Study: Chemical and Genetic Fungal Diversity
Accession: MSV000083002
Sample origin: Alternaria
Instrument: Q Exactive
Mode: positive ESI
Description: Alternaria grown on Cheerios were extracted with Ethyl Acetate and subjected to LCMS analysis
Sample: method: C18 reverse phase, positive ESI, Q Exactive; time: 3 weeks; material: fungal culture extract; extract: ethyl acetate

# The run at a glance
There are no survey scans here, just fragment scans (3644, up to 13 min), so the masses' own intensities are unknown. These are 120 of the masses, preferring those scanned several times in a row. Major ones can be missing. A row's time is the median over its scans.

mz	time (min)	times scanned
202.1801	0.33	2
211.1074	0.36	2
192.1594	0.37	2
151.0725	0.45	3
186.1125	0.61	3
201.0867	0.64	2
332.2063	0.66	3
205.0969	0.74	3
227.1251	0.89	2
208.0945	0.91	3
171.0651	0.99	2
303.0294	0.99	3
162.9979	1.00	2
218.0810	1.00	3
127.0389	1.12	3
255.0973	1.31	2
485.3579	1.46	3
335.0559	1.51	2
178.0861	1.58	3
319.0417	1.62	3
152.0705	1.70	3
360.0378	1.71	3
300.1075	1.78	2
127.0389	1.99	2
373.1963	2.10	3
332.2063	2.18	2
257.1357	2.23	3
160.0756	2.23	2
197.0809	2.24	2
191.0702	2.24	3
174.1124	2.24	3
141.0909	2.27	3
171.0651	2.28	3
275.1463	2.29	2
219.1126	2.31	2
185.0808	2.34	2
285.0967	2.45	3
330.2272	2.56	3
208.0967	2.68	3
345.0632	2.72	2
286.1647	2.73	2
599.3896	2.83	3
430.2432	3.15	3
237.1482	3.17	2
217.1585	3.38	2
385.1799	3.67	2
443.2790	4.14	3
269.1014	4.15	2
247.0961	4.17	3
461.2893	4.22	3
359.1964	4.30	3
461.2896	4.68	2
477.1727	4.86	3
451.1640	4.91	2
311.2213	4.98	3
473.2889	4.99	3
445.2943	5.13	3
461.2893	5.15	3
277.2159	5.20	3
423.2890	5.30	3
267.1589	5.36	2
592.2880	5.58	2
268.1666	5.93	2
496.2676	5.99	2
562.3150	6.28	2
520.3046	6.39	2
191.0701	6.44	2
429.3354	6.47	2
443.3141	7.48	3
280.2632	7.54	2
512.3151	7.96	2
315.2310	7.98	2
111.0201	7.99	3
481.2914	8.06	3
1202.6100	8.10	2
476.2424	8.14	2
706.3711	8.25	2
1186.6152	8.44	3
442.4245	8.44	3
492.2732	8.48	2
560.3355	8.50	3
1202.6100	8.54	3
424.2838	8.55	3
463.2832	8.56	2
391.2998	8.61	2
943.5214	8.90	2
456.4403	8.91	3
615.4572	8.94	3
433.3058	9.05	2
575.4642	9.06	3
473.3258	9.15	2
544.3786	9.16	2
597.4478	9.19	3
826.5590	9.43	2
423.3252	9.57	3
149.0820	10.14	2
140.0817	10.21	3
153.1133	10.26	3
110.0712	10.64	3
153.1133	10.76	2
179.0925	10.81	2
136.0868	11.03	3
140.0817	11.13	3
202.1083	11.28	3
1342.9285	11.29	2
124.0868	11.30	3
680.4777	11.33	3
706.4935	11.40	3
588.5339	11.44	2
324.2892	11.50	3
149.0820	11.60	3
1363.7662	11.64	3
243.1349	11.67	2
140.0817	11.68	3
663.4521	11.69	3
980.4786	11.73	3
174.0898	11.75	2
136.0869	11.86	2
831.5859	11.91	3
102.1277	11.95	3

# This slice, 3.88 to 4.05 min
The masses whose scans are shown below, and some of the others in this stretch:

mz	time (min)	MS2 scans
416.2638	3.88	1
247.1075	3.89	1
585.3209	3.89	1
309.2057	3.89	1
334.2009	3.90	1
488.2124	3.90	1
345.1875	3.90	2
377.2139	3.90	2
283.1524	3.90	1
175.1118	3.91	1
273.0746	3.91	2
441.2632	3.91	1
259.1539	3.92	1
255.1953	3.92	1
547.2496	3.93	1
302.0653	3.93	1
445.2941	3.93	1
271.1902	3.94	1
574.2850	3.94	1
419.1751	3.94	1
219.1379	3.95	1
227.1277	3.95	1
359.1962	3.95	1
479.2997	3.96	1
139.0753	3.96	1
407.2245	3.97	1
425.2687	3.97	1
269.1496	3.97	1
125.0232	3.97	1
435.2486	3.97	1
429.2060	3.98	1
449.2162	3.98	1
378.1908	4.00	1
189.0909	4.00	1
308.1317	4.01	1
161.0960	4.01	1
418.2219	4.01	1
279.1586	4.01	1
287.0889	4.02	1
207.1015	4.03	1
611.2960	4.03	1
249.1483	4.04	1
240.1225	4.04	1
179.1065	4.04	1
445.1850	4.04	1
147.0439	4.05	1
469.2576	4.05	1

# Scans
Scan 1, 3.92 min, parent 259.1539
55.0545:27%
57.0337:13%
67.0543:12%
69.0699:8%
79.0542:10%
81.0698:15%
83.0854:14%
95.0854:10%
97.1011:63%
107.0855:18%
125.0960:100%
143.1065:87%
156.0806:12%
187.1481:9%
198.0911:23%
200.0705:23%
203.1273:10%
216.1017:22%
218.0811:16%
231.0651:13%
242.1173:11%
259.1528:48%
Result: Ion formula C13H23O5+; adduct and structure open. Confidence 1.00.
Annotated peaks: 55.0545 = C4H7+; 57.0337 = C3H5O+; 67.0543 = C5H7+; 69.0699 = C5H9+; 79.0542 = C6H7+; 81.0698 = C6H9+; 83.0854 = C6H11+; 95.0854 = C7H11+; 97.1011 = C7H13+; 107.0855 = C8H11+; 125.0960 = C8H13O+; 143.1065 = C8H15O2+; 203.1273 = C10H19O4+ (C3H4O lost); 259.1528 = precursor

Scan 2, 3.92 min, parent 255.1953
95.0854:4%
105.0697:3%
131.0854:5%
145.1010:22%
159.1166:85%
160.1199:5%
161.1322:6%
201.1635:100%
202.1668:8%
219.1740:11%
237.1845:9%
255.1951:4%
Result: Ion C15H27O3+, likely [M+H]+ of C15H26O3; structure open. Confidence 0.97.
Annotated peaks: 131.0854 = C10H11+; 159.1166 = C12H15+; 161.1322 = C12H17+; 201.1635 = C15H21+ (3 H2O lost); 219.1740 = C15H23O+ (2 H2O lost); 237.1845 = C15H25O2+ (H2O lost); 255.1951 = precursor

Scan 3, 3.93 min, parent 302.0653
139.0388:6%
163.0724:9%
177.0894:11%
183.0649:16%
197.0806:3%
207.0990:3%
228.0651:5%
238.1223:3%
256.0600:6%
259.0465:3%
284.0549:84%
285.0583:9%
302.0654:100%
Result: Ion C15H12NO6+, likely [M+H]+ of C15H11NO6; structure open. Confidence 0.95.
Annotated peaks: 139.0388 = C7H7O3+; 228.0651 = C13H10NO3+ (C2H2O3 lost); 256.0600 = C14H10NO4+ (CH2O2 lost); 284.0549 = C15H10NO5+ (H2O lost); 302.0654 = precursor

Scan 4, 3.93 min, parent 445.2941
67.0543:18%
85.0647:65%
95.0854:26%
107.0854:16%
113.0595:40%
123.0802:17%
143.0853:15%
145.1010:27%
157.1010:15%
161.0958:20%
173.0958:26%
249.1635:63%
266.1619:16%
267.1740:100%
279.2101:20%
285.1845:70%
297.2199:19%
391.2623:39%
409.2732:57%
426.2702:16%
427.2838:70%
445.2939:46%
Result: Ion formula C27H41O5+; adduct and structure open. Confidence 1.00.
Annotated peaks: 67.0543 = C5H7+; 85.0647 = C5H9O+; 95.0854 = C7H11+; 107.0854 = C8H11+; 113.0595 = C6H9O2+; 123.0802 = C8H11O+; 143.0853 = C11H11+; 145.1010 = C11H13+; 157.1010 = C12H13+; 161.0958 = C11H13O+; 173.0958 = C12H13O+; 267.1740 = C19H23O+; 279.2101 = C21H27+; 285.1845 = C19H25O2+; 391.2623 = C27H35O2+ (3 H2O lost); 409.2732 = C27H37O3+ (2 H2O lost); 427.2838 = C27H39O4+ (H2O lost); 445.2939 = precursor

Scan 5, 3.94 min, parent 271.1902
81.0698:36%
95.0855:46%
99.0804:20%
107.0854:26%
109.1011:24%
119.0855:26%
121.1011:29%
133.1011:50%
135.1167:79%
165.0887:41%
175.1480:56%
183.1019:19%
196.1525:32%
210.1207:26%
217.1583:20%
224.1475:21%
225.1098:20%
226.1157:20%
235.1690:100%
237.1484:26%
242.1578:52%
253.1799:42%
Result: Ion C15H27O4+, likely [M+H]+ of C15H26O4; structure open. Confidence 0.92.
Annotated peaks: 81.0698 = C6H9+; 95.0855 = C7H11+; 99.0804 = C6H11O+; 107.0854 = C8H11+; 109.1011 = C8H13+; 119.0855 = C9H11+; 133.1011 = C10H13+; 135.1167 = C10H15+; 175.1480 = C13H19+; 183.1019 = C10H15O3+ (C5H12O lost); 217.1583 = C15H21O+ (3 H2O lost); 235.1690 = C15H23O2+ (2 H2O lost); 237.1484 = C14H21O3+; 253.1799 = C15H25O3+ (H2O lost)

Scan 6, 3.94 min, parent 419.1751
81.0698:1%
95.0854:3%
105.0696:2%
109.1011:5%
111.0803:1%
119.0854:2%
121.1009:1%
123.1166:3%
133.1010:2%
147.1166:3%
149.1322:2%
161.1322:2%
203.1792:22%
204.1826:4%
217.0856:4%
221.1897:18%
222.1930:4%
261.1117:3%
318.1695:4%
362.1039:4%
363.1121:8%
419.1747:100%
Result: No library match. Formula: undetermined. Precursor loses C4H8 to 363.1121. Fragments with one fitting formula: 161.1322 C12H17+, 149.1322 C11H17+, 147.1166 C11H15+, 133.1010 C10H13+, 123.1166 C9H15+, 119.0854 C9H11+, 111.0803 C7H11O+, 109.1011 C8H13+, 105.0696 C8H9+, 95.0854 C7H11+, 81.0698 C6H9+.

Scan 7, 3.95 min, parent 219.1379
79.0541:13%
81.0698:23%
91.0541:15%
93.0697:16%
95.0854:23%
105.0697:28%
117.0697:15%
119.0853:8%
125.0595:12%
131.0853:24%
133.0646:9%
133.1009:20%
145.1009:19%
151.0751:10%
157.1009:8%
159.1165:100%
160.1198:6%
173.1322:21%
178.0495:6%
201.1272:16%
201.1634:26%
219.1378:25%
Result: Ion formula C14H19O2+; adduct and structure open. Confidence 1.00.
Annotated peaks: 79.0541 = C6H7+; 81.0698 = C6H9+; 91.0541 = C7H7+; 93.0697 = C7H9+; 95.0854 = C7H11+; 105.0697 = C8H9+; 117.0697 = C9H9+; 119.0853 = C9H11+; 125.0595 = C7H9O2+ (C7H10 lost); 131.0853 = C10H11+ (C4H8O2 lost); 133.0646 = C9H9O+ (C5H10O lost); 133.1009 = C10H13+ (C4H6O2 lost); 145.1009 = C11H13+ (C3H6O2 lost); 151.0751 = C9H11O2+ (C5H8 lost); 157.1009 = C12H13+ (C2H6O2 lost); 159.1165 = C12H15+ (C2H4O2 lost); 173.1322 = C13H17+ (CH2O2 lost); 201.1272 = C14H17O+ (H2O lost); 219.1378 = precursor

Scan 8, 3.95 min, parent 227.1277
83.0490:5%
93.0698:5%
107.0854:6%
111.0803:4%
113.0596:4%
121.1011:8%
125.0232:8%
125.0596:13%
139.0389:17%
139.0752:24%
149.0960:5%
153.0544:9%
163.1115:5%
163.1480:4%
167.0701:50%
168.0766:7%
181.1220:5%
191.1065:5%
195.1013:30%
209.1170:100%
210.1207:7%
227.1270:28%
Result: Ion C12H19O4+, likely [M+H]+ of C12H18O4; structure open. Confidence 0.96. Likely class: Pyrans.
Candidates for C12H18O4 [M+H]+, with the chance of each: 31% Scopupyrone, COc1cc(C(C)CC(C)O)oc(=O)c1C; 69% not listed
Annotated peaks: 83.0490 = C5H7O+; 93.0698 = C7H9+; 107.0854 = C8H11+; 111.0803 = C7H11O+; 113.0596 = C6H9O2+; 125.0232 = C6H5O3+; 125.0596 = C7H9O2+; 139.0389 = C7H7O3+ (C5H12O lost); 139.0752 = C8H11O2+ (C4H8O2 lost); 149.0960 = C10H13O+ (C2H6O3 lost); 153.0544 = C8H9O3+ (C4H10O lost); 163.1115 = C11H15O+ (CH2O2 + H2O lost); 167.0701 = C9H11O3+ (C3H8O lost); 181.1220 = C11H17O2+ (CH2O2 lost); 191.1065 = C12H15O2+ (2 H2O lost); 195.1013 = C11H15O3+ (CH4O lost); 209.1170 = C12H17O3+ (H2O lost); 227.1270 = precursor

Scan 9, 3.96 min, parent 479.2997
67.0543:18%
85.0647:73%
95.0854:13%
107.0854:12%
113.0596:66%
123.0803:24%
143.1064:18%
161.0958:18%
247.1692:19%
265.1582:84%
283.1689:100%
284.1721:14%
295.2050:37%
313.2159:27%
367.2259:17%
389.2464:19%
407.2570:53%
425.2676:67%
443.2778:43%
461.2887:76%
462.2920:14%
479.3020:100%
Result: Ion C27H43O7+, likely [M+H]+ of C27H42O7; structure open. Confidence 0.86. Likely class: Steroids and steroid derivatives.
Annotated peaks: 67.0543 = C5H7+; 85.0647 = C5H9O+; 95.0854 = C7H11+; 107.0854 = C8H11+; 113.0596 = C6H9O2+; 123.0803 = C8H11O+; 143.1064 = C8H15O2+; 161.0958 = C11H13O+; 247.1692 = C16H23O2+; 313.2159 = C21H29O2+; 367.2259 = C24H31O3+; 389.2464 = C27H33O2+; 407.2570 = C27H35O3+; 425.2676 = C27H37O4+ (3 H2O lost); 443.2778 = C27H39O5+ (2 H2O lost); 461.2887 = C27H41O6+ (H2O lost); 479.3020 = precursor

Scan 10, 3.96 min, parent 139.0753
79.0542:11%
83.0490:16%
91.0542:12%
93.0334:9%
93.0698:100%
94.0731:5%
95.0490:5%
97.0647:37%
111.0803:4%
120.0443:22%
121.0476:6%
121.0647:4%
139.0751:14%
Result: Ion formula C8H11O2+; adduct and structure open. This scan alone may not settle the call. Confidence 0.98.
Annotated peaks: 79.0542 = C6H7+ (C2H4O2 lost); 83.0490 = C5H7O+ (C3H4O lost); 91.0542 = C7H7+ (CH4O2 lost); 93.0334 = C6H5O+ (C2H6O lost); 93.0698 = C7H9+ (CH2O2 lost); 95.0490 = C6H7O+ (C2H4O lost); 97.0647 = C6H9O+ (C2H2O lost); 139.0751 = precursor

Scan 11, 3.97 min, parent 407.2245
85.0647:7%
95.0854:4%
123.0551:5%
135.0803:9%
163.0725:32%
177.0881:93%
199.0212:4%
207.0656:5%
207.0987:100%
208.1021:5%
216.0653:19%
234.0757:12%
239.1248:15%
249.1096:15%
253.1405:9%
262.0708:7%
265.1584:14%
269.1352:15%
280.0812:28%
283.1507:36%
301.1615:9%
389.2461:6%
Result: Ion C15H31N6O7+, likely [M+H]+ of C15H30N6O7; structure open. Confidence 0.72.
Candidates for C15H30N6O7 [M+H]+, with the chance of each: 49% COCOCN(COC)c1nc(N(CO)COC)nc(N(COC)COC)n1; 51% not listed
Annotated peaks: 85.0647 = C5H9O+; 123.0551 = C6H7N2O+; 135.0803 = C9H11O+; 163.0725 = C6H7N6+; 177.0881 = C7H9N6+; 207.0987 = C8H11N6O+; 216.0653 = C12H10NO3+; 234.0757 = C12H12NO4+; 249.1096 = C12H15N3O3+•; 301.1615 = C11H21N6O4+

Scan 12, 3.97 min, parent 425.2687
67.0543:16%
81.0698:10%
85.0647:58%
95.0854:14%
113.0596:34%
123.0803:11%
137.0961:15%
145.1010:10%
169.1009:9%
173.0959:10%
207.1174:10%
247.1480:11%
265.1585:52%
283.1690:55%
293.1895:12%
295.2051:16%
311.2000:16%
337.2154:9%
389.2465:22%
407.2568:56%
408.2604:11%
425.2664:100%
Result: Ion formula C27H37O4+; adduct and structure open. Confidence 1.00.
Annotated peaks: 67.0543 = C5H7+; 81.0698 = C6H9+; 85.0647 = C5H9O+; 95.0854 = C7H11+; 113.0596 = C6H9O2+; 123.0803 = C8H11O+; 137.0961 = C9H13O+; 145.1010 = C11H13+; 169.1009 = C13H13+; 173.0959 = C12H13O+; 207.1174 = C16H15+; 247.1480 = C19H19+; 265.1585 = C19H21O+; 283.1690 = C19H23O2+; 293.1895 = C21H25O+; 295.2051 = C21H27O+; 311.2000 = C21H27O2+; 337.2154 = C23H29O2+ (C4H8O2 lost); 389.2465 = C27H33O2+ (2 H2O lost); 407.2568 = C27H35O3+ (H2O lost); 425.2664 = precursor

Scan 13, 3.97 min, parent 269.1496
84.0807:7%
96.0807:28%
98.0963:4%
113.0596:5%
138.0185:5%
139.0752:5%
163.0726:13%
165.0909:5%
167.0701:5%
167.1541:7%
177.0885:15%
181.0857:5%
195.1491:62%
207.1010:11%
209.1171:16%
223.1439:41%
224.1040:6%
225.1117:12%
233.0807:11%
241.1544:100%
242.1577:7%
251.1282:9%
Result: Ion C13H21N2O4+, likely [M+H]+ of C13H20N2O4; structure open. Confidence 0.92.
Candidates for C13H20N2O4 [M+H]+, with the chance of each: 25% Gramipiperazine B, CCC(C)C1NC(=O)C2CCCC(C(=O)O)N2C1=O; 3% CC(C)CC1NC(=O)C2CCCC(C(=O)O)N2C1=O (in silico); 72% not listed
Annotated peaks: 84.0807 = C5H10N+; 96.0807 = C6H10N+; 98.0963 = C6H12N+; 113.0596 = C6H9O2+; 138.0185 = C6H4NO3+; 139.0752 = C8H11O2+; 165.0909 = C10H13O2+; 167.0701 = C9H11O3+; 167.1541 = C10H19N2+; 181.0857 = C10H13O3+ (C3H8N2O lost); 195.1491 = C11H19N2O+ (C2H2O3 lost); 207.1010 = C12H15O3+ (CH6N2O lost); 209.1171 = C12H17O3+ (CH4N2O lost); 223.1439 = C12H19N2O2+ (CH2O2 lost); 225.1117 = C12H17O4+ (CH4N2 lost); 241.1544 = C12H21N2O3+ (CO lost)

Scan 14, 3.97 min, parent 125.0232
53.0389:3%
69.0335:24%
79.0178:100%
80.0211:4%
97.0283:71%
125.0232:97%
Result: Ion formula C6H5O3+; adduct and structure open. Confidence 1.00.
Annotated peaks: 69.0335 = C4H5O+ (C2O2 lost); 79.0178 = C5H3O+ (CH2O2 lost); 97.0283 = C5H5O2+ (CO lost); 125.0232 = precursor

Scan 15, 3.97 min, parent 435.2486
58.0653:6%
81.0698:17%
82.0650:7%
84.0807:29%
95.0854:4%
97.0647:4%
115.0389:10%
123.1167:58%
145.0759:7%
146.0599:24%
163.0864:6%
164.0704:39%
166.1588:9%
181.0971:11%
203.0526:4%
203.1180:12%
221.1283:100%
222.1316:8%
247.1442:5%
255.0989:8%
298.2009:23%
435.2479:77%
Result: Ion C23H35N2O6+, likely [M+H]+ of C23H34N2O6; structure open. Confidence 0.98.
Annotated peaks: 58.0653 = C3H8N+; 81.0698 = C6H9+; 82.0650 = C5H8N+; 84.0807 = C5H10N+; 115.0389 = C5H7O3+; 123.1167 = C9H15+; 145.0759 = C9H9N2+; 146.0599 = C9H8NO+; 163.0864 = C9H11N2O+; 164.0704 = C9H10NO2+; 166.1588 = C11H20N+; 181.0971 = C9H13N2O2+; 203.1180 = C12H15N2O+; 221.1283 = C12H17N2O2+; 247.1442 = C14H19N2O2+; 298.2009 = C16H28NO4+; 435.2479 = precursor

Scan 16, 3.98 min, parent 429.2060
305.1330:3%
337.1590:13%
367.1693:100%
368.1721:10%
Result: Elutes with scan 11, and the two masses fit one molecule, C15H30N6O7, as [M+H]+ there and [M+Na]+ here. That would make the ion C15H30N6NaO7+.
Annotated peaks: 337.1590 = C12H22N6NaO4+ (C3H8O3 lost); 367.1693 = C13H24N6NaO5+ (C2H6O2 lost)

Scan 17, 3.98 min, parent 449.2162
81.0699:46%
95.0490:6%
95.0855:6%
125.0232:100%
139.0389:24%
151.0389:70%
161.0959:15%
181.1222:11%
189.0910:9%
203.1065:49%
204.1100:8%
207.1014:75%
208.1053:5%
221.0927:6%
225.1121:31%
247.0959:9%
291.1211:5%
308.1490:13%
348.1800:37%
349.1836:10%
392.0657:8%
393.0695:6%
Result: Ion formula probably C24H33O8+. Confidence 0.88.
Annotated peaks: 81.0699 = C6H9+; 95.0490 = C6H7O+; 95.0855 = C7H11+; 125.0232 = C6H5O3+; 139.0389 = C7H7O3+; 151.0389 = C8H7O3+; 161.0959 = C11H13O+; 181.1222 = C11H17O2+; 189.0910 = C12H13O2+; 203.1065 = C13H15O2+; 207.1014 = C12H15O3+; 225.1121 = C12H17O4+; 247.0959 = C14H15O4+

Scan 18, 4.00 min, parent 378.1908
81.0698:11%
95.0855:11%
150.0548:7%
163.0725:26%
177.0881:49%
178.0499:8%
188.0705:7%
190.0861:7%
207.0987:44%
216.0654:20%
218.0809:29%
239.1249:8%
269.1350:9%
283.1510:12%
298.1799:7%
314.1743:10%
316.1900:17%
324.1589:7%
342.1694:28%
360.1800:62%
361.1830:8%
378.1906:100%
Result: Ion formula probably C20H28NO6+. Confidence 0.78.
Annotated peaks: 81.0698 = C6H9+; 95.0855 = C7H11+; 150.0548 = C8H8NO2+; 178.0499 = C9H8NO3+; 188.0705 = C11H10NO2+; 190.0861 = C11H12NO2+; 216.0654 = C12H10NO3+; 218.0809 = C12H12NO3+; 298.1799 = C19H24NO2+ (CH4O4 lost); 314.1743 = C19H24NO3+ (CH2O2 + H2O lost); 316.1900 = C19H26NO3+ (CH2O3 lost); 324.1589 = C20H22NO3+ (3 H2O lost); 342.1694 = C20H24NO4+ (2 H2O lost); 360.1800 = C20H26NO5+ (H2O lost); 378.1906 = precursor

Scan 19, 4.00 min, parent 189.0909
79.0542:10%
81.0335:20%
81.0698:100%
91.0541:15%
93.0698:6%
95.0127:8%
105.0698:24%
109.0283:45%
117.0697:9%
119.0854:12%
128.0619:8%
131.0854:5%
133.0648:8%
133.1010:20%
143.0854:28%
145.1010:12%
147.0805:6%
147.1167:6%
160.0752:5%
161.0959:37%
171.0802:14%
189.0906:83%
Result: Ion formula C12H13O2+; adduct and structure open. Confidence 1.00.
Annotated peaks: 79.0542 = C6H7+; 81.0335 = C5H5O+; 81.0698 = C6H9+; 91.0541 = C7H7+ (C5H6O2 lost); 93.0698 = C7H9+ (C5H4O2 lost); 95.0127 = C5H3O2+ (C7H10 lost); 105.0698 = C8H9+ (C4H4O2 lost); 109.0283 = C6H5O2+ (C6H8 lost); 117.0697 = C9H9+ (C3H4O2 lost); 119.0854 = C9H11+ (C3H2O2 lost); 131.0854 = C10H11+ (C2H2O2 lost); 133.0648 = C9H9O+ (C3H4O lost); 133.1010 = C10H13+ (C2O2 lost); 143.0854 = C11H11+ (CH2O2 lost); 145.1010 = C11H13+ (CO2 lost); 147.0805 = C10H11O+ (C2H2O lost); 161.0959 = C11H13O+ (CO lost); 171.0802 = C12H11O+ (H2O lost); 189.0906 = precursor

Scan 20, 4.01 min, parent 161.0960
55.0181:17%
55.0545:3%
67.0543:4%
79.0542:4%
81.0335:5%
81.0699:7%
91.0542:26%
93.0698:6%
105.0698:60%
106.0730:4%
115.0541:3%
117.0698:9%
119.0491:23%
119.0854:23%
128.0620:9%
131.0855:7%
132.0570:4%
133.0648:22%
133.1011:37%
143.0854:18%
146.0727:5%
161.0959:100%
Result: Ion formula C11H13O+; adduct and structure open. Confidence 1.00.
Annotated peaks: 55.0181 = C3H3O+; 55.0545 = C4H7+; 67.0543 = C5H7+ (C6H6O lost); 79.0542 = C6H7+ (C5H6O lost); 81.0335 = C5H5O+ (C6H8 lost); 81.0699 = C6H9+ (C5H4O lost); 91.0542 = C7H7+ (C4H6O lost); 93.0698 = C7H9+ (C4H4O lost); 105.0698 = C8H9+ (C3H4O lost); 115.0541 = C9H7+ (C2H6O lost); 117.0698 = C9H9+ (C2H4O lost); 119.0491 = C8H7O+ (C3H6 lost); 119.0854 = C9H11+ (C2H2O lost); 128.0620 = C10H8+•; 131.0855 = C10H11+ (CH2O lost); 133.0648 = C9H9O+ (C2H4 lost); 133.1011 = C10H13+ (CO lost); 143.0854 = C11H11+ (H2O lost); 161.0959 = precursor

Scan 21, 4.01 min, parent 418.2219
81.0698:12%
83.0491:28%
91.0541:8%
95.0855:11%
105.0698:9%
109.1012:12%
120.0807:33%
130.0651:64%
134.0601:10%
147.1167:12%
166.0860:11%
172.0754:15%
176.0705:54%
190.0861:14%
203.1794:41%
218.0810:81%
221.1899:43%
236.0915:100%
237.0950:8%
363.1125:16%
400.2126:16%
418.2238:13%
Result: Ion formula C23H32NO6+; adduct and structure open. Confidence 1.00. Likely class: Carboxylic acids and derivatives.
Annotated peaks: 81.0698 = C6H9+; 83.0491 = C5H7O+; 91.0541 = C7H7+; 95.0855 = C7H11+; 105.0698 = C8H9+; 109.1012 = C8H13+; 120.0807 = C8H10N+; 130.0651 = C9H8N+; 134.0601 = C8H8NO+; 147.1167 = C11H15+; 166.0860 = C9H12NO2+; 172.0754 = C11H10NO+; 176.0705 = C10H10NO2+; 190.0861 = C11H12NO2+; 203.1794 = C15H23+; 218.0810 = C12H12NO3+; 221.1899 = C15H25O+; 236.0915 = C12H14NO4+; 400.2126 = C23H30NO5+ (H2O lost); 418.2238 = precursor

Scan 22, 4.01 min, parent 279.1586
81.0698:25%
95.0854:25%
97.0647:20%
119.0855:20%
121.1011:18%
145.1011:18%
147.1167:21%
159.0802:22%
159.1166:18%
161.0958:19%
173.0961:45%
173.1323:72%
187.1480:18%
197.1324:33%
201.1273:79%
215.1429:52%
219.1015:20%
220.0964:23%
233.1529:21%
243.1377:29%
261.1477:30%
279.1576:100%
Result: Ion C16H23O4+, likely [M+H]+ of C16H22O4; structure open. Confidence 0.92.
Annotated peaks: 81.0698 = C6H9+; 95.0854 = C7H11+; 97.0647 = C6H9O+; 119.0855 = C9H11+; 145.1011 = C11H13+; 147.1167 = C11H15+; 159.0802 = C11H11O+; 159.1166 = C12H15+; 161.0958 = C11H13O+; 173.0961 = C12H13O+; 173.1323 = C13H17+; 187.1480 = C14H19+ (C2H4O4 lost); 197.1324 = C15H17+; 201.1273 = C14H17O+ (C2H6O3 lost); 215.1429 = C15H19O+ (CH2O2 + H2O lost); 219.1015 = C13H15O3+ (C3H8O lost); 233.1529 = C15H21O2+ (CH2O2 lost); 243.1377 = C16H19O2+ (2 H2O lost); 261.1477 = C16H21O3+ (H2O lost); 279.1576 = precursor

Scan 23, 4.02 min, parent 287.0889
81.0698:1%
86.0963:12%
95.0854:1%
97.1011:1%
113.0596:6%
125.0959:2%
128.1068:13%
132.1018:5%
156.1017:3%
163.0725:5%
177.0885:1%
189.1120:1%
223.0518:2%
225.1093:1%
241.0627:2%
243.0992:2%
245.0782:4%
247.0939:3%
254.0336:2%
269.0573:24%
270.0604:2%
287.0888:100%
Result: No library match. Formula: undetermined. Precursor loses C2H2O to 245.0782. Fragments with one fitting formula: 156.1017 C8H14NO2+, 132.1018 C6H14NO2+, 128.1068 C7H14NO+, 125.0959 C8H13O+, 113.0596 C6H9O2+, 97.1011 C7H13+, 95.0854 C7H11+, 86.0963 C5H12N+. Possible markers: 86.0963 (leucine or isoleucine immonium).

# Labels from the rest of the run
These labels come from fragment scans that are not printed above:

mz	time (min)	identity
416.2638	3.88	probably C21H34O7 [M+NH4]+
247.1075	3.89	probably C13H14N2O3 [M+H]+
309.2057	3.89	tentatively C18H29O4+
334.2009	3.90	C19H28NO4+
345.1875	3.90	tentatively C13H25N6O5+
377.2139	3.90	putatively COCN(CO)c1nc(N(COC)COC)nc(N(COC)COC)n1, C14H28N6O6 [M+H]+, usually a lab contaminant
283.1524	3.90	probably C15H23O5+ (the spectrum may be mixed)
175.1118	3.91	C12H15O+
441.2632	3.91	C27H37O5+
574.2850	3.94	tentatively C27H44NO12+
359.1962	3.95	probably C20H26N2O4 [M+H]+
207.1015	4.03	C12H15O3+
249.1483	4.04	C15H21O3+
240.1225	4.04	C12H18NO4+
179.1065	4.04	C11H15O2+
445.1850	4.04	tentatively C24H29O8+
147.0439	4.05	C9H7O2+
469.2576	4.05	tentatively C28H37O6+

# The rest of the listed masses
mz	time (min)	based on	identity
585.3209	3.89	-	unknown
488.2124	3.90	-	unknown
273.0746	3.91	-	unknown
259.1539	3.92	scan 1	C13H23O5+
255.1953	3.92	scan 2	probably C15H26O3 [M+H]+
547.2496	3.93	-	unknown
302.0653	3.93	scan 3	probably C15H11NO6 [M+H]+
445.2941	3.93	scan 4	C27H41O5+
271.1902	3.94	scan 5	probably C15H26O4 [M+H]+
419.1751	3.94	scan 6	unknown
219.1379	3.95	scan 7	C14H19O2+
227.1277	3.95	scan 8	probably C12H18O4 [M+H]+
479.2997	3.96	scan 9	probably C27H42O7 [M+H]+
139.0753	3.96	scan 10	probably C8H11O2+
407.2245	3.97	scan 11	probably C15H30N6O7 [M+H]+
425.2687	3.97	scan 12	C27H37O4+
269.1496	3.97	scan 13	probably C13H20N2O4 [M+H]+
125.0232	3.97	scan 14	C6H5O3+
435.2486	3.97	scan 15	probably C23H34N2O6 [M+H]+
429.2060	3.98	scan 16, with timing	probably [M+Na]+ of the molecule that gives 407.2245 (C15H30N6O7)
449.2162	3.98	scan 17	tentatively C24H33O8+
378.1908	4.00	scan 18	tentatively C20H28NO6+
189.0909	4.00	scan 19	C12H13O2+
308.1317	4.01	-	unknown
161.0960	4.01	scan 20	C11H13O+
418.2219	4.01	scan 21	C23H32NO6+
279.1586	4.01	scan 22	probably C16H22O4 [M+H]+
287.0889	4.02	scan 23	unknown
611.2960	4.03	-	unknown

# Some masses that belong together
- At 3.97 min, 2 masses probably come from one molecule, C15H30N6O7: 407.2245 [M+H]+ and 429.2060 [M+Na]+.